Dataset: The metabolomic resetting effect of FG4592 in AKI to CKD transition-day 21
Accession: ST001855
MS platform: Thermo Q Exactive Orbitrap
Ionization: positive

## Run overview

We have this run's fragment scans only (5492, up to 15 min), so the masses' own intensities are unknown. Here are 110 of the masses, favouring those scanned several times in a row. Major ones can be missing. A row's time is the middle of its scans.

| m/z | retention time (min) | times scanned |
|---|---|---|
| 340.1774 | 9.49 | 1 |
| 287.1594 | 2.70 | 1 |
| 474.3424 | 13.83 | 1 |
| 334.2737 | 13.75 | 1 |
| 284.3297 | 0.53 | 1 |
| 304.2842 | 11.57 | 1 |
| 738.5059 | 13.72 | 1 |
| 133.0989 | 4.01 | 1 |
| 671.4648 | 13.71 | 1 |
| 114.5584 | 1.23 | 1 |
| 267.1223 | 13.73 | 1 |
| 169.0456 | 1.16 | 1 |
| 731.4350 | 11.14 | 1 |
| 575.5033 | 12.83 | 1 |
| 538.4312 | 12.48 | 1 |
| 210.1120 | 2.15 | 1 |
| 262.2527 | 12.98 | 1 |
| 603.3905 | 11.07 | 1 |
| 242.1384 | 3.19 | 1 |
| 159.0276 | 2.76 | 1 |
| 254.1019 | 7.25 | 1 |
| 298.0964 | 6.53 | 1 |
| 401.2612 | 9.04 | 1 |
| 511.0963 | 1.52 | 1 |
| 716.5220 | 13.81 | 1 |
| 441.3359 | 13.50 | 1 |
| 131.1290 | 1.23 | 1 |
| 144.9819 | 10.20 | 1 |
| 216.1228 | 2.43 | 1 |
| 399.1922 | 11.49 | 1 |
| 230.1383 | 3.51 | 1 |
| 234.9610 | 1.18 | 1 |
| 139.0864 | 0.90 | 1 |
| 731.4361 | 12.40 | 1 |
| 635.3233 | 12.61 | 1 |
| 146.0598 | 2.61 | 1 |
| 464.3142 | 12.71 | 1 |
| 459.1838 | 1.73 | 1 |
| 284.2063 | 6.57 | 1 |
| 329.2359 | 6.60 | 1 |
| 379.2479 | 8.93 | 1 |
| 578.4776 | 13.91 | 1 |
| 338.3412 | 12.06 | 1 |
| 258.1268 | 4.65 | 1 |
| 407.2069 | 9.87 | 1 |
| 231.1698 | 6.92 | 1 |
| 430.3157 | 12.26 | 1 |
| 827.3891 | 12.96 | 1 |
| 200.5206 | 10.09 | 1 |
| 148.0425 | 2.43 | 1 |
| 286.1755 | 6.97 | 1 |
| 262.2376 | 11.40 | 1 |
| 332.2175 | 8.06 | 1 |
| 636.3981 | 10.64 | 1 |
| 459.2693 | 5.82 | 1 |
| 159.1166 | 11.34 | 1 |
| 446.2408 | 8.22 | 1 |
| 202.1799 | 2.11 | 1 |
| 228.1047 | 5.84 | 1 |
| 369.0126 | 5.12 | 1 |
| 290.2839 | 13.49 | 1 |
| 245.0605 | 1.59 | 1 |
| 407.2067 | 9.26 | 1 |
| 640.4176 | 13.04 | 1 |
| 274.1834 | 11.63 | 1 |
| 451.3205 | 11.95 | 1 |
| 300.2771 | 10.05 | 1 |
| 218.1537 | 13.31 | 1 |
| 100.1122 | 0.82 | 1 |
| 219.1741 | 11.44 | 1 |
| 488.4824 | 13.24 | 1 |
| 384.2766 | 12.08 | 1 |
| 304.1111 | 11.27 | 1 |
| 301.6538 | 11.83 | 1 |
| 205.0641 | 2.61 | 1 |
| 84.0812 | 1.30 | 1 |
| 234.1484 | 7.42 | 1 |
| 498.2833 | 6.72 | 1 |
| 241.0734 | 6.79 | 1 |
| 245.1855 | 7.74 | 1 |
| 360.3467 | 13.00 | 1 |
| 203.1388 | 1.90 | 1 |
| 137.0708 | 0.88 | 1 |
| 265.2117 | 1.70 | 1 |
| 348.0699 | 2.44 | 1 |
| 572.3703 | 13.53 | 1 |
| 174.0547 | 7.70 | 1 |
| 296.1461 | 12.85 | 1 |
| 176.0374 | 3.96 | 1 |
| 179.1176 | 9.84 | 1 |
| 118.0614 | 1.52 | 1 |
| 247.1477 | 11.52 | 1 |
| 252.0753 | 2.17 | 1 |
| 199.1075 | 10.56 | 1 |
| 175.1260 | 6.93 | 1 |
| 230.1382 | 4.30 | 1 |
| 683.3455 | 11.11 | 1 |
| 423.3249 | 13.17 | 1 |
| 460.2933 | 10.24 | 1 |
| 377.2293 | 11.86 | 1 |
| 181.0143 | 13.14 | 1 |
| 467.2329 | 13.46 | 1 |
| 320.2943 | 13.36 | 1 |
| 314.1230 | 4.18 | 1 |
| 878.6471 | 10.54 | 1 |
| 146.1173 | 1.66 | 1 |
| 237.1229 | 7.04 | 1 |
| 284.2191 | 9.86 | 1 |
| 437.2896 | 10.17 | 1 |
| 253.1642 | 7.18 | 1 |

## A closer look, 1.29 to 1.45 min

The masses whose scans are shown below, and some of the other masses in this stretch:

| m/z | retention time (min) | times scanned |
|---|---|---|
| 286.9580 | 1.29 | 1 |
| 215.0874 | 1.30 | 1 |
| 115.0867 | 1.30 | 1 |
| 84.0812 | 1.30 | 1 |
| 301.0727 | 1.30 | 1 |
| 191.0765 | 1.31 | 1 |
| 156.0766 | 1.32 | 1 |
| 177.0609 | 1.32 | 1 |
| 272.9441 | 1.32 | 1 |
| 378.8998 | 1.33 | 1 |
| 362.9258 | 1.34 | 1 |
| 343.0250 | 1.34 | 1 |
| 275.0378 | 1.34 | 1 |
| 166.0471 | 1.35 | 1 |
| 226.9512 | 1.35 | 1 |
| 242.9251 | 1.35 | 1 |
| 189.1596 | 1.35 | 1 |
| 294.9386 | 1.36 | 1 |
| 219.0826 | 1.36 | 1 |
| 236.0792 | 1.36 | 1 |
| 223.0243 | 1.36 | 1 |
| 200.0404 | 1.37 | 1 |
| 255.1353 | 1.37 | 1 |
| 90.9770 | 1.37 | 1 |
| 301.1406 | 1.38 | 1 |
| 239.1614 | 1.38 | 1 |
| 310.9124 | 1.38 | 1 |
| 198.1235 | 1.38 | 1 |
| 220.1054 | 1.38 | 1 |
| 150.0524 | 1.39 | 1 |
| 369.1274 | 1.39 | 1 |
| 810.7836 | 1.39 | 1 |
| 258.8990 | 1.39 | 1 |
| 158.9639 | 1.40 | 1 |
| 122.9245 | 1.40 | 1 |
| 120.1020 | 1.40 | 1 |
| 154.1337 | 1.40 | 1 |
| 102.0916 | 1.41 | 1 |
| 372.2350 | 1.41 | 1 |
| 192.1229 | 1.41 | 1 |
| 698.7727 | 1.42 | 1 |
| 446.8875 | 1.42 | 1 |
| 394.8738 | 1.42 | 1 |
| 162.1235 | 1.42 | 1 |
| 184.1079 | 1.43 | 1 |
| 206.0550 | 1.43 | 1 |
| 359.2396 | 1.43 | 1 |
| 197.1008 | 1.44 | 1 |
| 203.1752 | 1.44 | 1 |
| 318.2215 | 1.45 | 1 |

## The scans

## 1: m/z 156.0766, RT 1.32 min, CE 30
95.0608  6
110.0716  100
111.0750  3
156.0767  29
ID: [M+H]+ of C6H9N3O2: histidine, NC(Cc1c[nH]cn1)C(=O)O. Class: Carboxylic acids and derivatives.
Ranked candidates for C6H9N3O2 [M+H]+:
histidine, NC(Cc1c[nH]cn1)C(=O)O (0.91)
something else (0.09)
Peaks:
m/z 95.0608 C5H7N2+ (loss of CH3NO2)
m/z 110.0716 C5H8N3+ histidine immonium
m/z 156.0767 C6H10N3O2+ (precursor)

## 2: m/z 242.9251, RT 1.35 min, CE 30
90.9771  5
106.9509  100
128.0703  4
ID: Likely inorganic or metal-containing ion.

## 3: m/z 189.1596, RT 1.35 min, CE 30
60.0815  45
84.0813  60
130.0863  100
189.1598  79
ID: Nepsilon,nepsilon,nepsilon-trimethyllysine, C9H20N2O2, [M+H]+, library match (level 2). SMILES C[N+](C)(C)CCCCC(N)C(=O)[O-]. (Organic acids and derivatives > Carboxylic acids and derivatives).
Peaks:
m/z 60.0815 C3H10N+ protonated trimethylamine
m/z 84.0813 C5H10N+
m/z 130.0863 C6H12NO2+ (loss of C3H9N)
m/z 189.1598 C9H21N2O2+ (precursor)

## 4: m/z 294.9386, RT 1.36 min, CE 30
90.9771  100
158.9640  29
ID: Likely salt cluster ion.

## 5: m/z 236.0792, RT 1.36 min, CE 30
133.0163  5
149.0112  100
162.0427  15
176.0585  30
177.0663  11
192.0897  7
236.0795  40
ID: [M+K]+ of C9H15N3O2; best candidate, uncertain: Hercynine, C[N+](C)(C)C(Cc1cnc[nH]1)C(=O)[O-]. Class: Carboxylic acids and derivatives. This ion alone may not settle the call.
Peaks:
m/z 133.0163 C5H6KN2+
m/z 149.0112 C5H6KN2O+ (loss of C4H9NO)
m/z 162.0427 C6H9KN3+ (loss of C3H6O2)
m/z 176.0585 C7H11KN3+ (loss of C2H4O2)
m/z 192.0897 C8H15KN3+ (loss of CO2)
m/z 236.0795 C9H15KN3O2+ (precursor)

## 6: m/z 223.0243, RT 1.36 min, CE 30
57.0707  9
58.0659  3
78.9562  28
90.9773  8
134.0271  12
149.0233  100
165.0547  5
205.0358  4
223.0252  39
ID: Tentative composition C10H7O6+.
Peaks:
m/z 149.0233 C8H5O3+ (loss of C2H2O3)
m/z 223.0252 C10H7O6+ (precursor)

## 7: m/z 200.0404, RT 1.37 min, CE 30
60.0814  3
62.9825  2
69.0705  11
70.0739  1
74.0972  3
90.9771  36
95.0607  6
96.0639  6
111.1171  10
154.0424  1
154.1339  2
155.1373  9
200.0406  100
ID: Elutes with scan 1, and together they fit one molecule, C6H9N3O2, as [M+H]+ there and [M+2Na-H]+ here. From this scan alone: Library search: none. Formula: undetermined.

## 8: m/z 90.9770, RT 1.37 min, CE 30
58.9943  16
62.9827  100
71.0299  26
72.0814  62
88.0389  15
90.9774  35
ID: Likely salt cluster ion. A better scan would help confirm this.

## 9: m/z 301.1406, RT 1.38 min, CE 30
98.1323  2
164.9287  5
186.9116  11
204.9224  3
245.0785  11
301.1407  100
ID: Tentative composition C16H22NaO4+.

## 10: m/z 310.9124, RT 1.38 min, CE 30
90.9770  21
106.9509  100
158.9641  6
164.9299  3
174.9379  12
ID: Likely inorganic or metal-containing ion.

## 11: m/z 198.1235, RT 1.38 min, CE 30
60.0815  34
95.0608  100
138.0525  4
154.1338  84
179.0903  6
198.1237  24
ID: Appears at about the same time as scan 5, and together they fit one molecule, C9H15N3O2, as [M+K]+ there and [M+H]+ here. So this ion is probably C9H16N3O2+.
Peaks:
m/z 60.0815 C3H10N+
m/z 95.0608 C5H7N2+
m/z 154.1338 C8H16N3+ (loss of CO2)
m/z 198.1237 C9H16N3O2+ (precursor)

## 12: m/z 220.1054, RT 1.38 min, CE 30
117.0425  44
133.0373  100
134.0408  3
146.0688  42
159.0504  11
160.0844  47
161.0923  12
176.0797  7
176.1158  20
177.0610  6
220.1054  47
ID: Elutes with scan 5, and the two masses fit one molecule, C9H15N3O2, as [M+K]+ there and [M+Na]+ here. So this ion is probably C9H15N3NaO2+.
Ranked candidates for C9H15N3O2 [M+Na]+:
Hercynine, C[N+](C)(C)C(Cc1cnc[nH]1)C(=O)[O-] (0.35)
2-[ethyl(methyl)amino]-3-(1H-imidazol-5-yl)propanoic acid, CCN(C)C(Cc1cnc[nH]1)C(=O)O (0.10)
something else (0.55)
Peaks:
m/z 117.0425 C5H6N2Na+
m/z 133.0373 C5H6N2NaO+ (loss of C4H9NO)
m/z 146.0688 C6H9N3Na+ (loss of C3H6O2)
m/z 160.0844 C7H11N3Na+ (loss of C2H4O2)
m/z 176.0797 C7H11N3NaO+ (loss of C2H4O)
m/z 176.1158 C8H15N3Na+ (loss of CO2)
m/z 220.1054 C9H15N3NaO2+ (precursor)

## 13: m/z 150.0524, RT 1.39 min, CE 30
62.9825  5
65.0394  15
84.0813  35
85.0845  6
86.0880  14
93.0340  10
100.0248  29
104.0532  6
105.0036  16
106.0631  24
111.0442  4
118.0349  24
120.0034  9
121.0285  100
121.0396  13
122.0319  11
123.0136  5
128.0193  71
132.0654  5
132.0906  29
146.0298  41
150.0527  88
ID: Tentative composition C6H9NNaO2+. This ion alone may not settle the call.

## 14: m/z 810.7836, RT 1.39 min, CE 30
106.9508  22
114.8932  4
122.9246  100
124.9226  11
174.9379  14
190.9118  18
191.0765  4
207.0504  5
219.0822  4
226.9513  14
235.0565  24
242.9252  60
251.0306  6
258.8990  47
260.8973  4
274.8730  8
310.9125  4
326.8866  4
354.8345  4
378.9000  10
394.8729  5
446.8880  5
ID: Probably not a sample metabolite as such: salt cluster ion, C10H2O11ClF15Na5K2+.

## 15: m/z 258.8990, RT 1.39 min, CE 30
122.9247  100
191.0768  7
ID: Probably not a sample metabolite as such: salt cluster ion, C3H3O6Na2K2+.

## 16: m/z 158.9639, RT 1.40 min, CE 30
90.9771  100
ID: Likely salt cluster ion.

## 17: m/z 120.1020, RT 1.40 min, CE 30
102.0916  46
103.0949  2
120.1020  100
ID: Composition C5H14NO2+; not identified further.
Peaks:
m/z 102.0916 C5H12NO+ (loss of H2O)
m/z 120.1020 C5H14NO2+ (precursor)

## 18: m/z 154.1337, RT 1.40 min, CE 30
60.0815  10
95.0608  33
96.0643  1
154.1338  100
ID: Composition C8H16N3+; not identified further. May be an in-source fragment.
Peaks:
m/z 60.0815 C3H10N+ (loss of C5H6N2)
m/z 95.0608 C5H7N2+ (loss of C3H9N)
m/z 154.1338 C8H16N3+ (precursor)

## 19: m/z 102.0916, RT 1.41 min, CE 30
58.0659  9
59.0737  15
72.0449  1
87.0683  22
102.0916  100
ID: Composition C5H12NO+; not identified further.
Peaks:
m/z 58.0659 C3H8N+ (loss of C2H4O)
m/z 72.0449 C3H6NO+ (loss of C2H6)
m/z 102.0916 C5H12NO+ (precursor)

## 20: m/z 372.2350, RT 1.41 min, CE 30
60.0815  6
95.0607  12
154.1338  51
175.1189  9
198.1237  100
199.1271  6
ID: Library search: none. Formula candidates: C15H30N7O4+ 0.21. Fragments with one fitting formula: 154.1338 C8H16N3+, 95.0607 C5H7N2+, 60.0815 C3H10N+.

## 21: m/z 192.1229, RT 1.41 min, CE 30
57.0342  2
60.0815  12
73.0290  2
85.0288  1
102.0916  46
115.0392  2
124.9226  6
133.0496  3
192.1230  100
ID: Composition C8H18NO4+; not identified further.
Ranked candidates for C8H18NO4 [M]+:
C[N+](C)(C)CC(O)C(O)C(O)C=O (in silico) (0.10)
C[N+](C)(C)CC1OC(O)C(O)C1O (in silico) (0.05)
something else (0.85)
Peaks:
m/z 57.0342 C3H5O+
m/z 60.0815 C3H10N+
m/z 102.0916 C5H12NO+ (loss of C3H6O3)
m/z 115.0392 C5H7O3+
m/z 133.0496 C5H9O4+ (loss of C3H9N)
m/z 192.1230 C8H18NO4+ (precursor)

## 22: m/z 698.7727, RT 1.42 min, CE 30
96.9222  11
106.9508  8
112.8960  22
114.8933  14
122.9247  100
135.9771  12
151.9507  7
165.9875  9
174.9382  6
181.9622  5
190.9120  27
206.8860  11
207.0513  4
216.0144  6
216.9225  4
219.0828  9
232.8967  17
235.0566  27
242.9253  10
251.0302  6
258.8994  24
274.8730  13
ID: Likely inorganic or metal-containing ion.

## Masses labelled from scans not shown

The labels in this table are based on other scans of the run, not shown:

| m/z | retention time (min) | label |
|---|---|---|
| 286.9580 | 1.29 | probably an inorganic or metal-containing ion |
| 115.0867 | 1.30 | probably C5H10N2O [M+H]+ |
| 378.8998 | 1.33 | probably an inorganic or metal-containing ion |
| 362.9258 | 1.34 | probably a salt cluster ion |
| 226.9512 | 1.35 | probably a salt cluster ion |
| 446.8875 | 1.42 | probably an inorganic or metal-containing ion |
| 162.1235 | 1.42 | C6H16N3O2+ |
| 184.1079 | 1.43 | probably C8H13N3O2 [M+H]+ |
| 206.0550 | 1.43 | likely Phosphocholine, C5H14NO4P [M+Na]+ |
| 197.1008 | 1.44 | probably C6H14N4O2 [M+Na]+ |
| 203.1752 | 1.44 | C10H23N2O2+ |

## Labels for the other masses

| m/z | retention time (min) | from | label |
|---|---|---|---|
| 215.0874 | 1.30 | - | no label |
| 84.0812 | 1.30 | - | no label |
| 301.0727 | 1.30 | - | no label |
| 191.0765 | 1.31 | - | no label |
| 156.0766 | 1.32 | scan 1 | histidine, C6H9N3O2 [M+H]+ |
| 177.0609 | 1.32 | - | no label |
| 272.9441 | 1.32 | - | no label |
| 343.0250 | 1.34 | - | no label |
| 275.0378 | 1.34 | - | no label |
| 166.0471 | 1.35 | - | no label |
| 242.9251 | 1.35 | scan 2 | probably an inorganic or metal-containing ion |
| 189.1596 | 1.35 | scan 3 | putatively Nepsilon,nepsilon,nepsilon-trimethyllysine, C9H20N2O2 [M+H]+ |
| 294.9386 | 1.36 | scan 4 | probably a salt cluster ion |
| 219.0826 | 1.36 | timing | probably [M+2Na-H]+ of the molecule that gives 197.1008 (C6H14N4O2) |
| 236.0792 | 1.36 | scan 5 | tentatively Hercynine, C9H15N3O2 [M+K]+ |
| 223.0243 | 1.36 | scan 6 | tentatively C10H7O6+ |
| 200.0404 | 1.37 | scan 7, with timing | probably [M+2Na-H]+ of the molecule that gives 156.0766 (histidine) |
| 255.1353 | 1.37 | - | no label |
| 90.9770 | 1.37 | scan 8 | probably a salt cluster ion |
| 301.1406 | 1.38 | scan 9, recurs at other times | tentatively C16H22NaO4+ (perhaps background, or a peak's tail) |
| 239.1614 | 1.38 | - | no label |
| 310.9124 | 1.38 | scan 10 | probably an inorganic or metal-containing ion |
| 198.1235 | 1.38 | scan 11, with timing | probably [M+H]+ of the molecule that gives 236.0792 (tentatively Hercynine) |
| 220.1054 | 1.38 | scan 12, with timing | probably [M+Na]+ of the molecule that gives 236.0792 (tentatively Hercynine) |
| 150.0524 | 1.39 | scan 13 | tentatively C6H9NNaO2+ |
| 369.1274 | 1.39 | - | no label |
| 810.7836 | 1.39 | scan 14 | probably a salt cluster ion |
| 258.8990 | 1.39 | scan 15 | probably a salt cluster ion |
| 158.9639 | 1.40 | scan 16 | probably a salt cluster ion |
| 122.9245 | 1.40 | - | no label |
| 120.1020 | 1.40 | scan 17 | C5H14NO2+ |
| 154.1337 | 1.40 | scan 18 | C8H16N3+ |
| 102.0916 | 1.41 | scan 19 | C5H12NO+ |
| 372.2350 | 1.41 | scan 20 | no label |
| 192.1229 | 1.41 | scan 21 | C8H18NO4+ |
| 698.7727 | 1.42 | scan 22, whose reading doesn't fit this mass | no label |
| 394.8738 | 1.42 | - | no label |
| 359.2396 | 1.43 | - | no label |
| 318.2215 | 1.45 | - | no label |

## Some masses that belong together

- At 1.32 min, 2 masses probably come from one molecule, histidine (C6H9N3O2): 156.0766 [M+H]+ and 200.0404 [M+2Na-H]+.
- At 1.36 min, 3 masses probably come from one molecule, tentatively Hercynine (C9H15N3O2): 236.0792 [M+K]+, 198.1235 [M+H]+ and 220.1054 [M+Na]+.
- At 1.44 min, 2 masses probably come from one molecule, C6H14N4O2: 197.1008 [M+Na]+ and 219.0826 [M+2Na-H]+.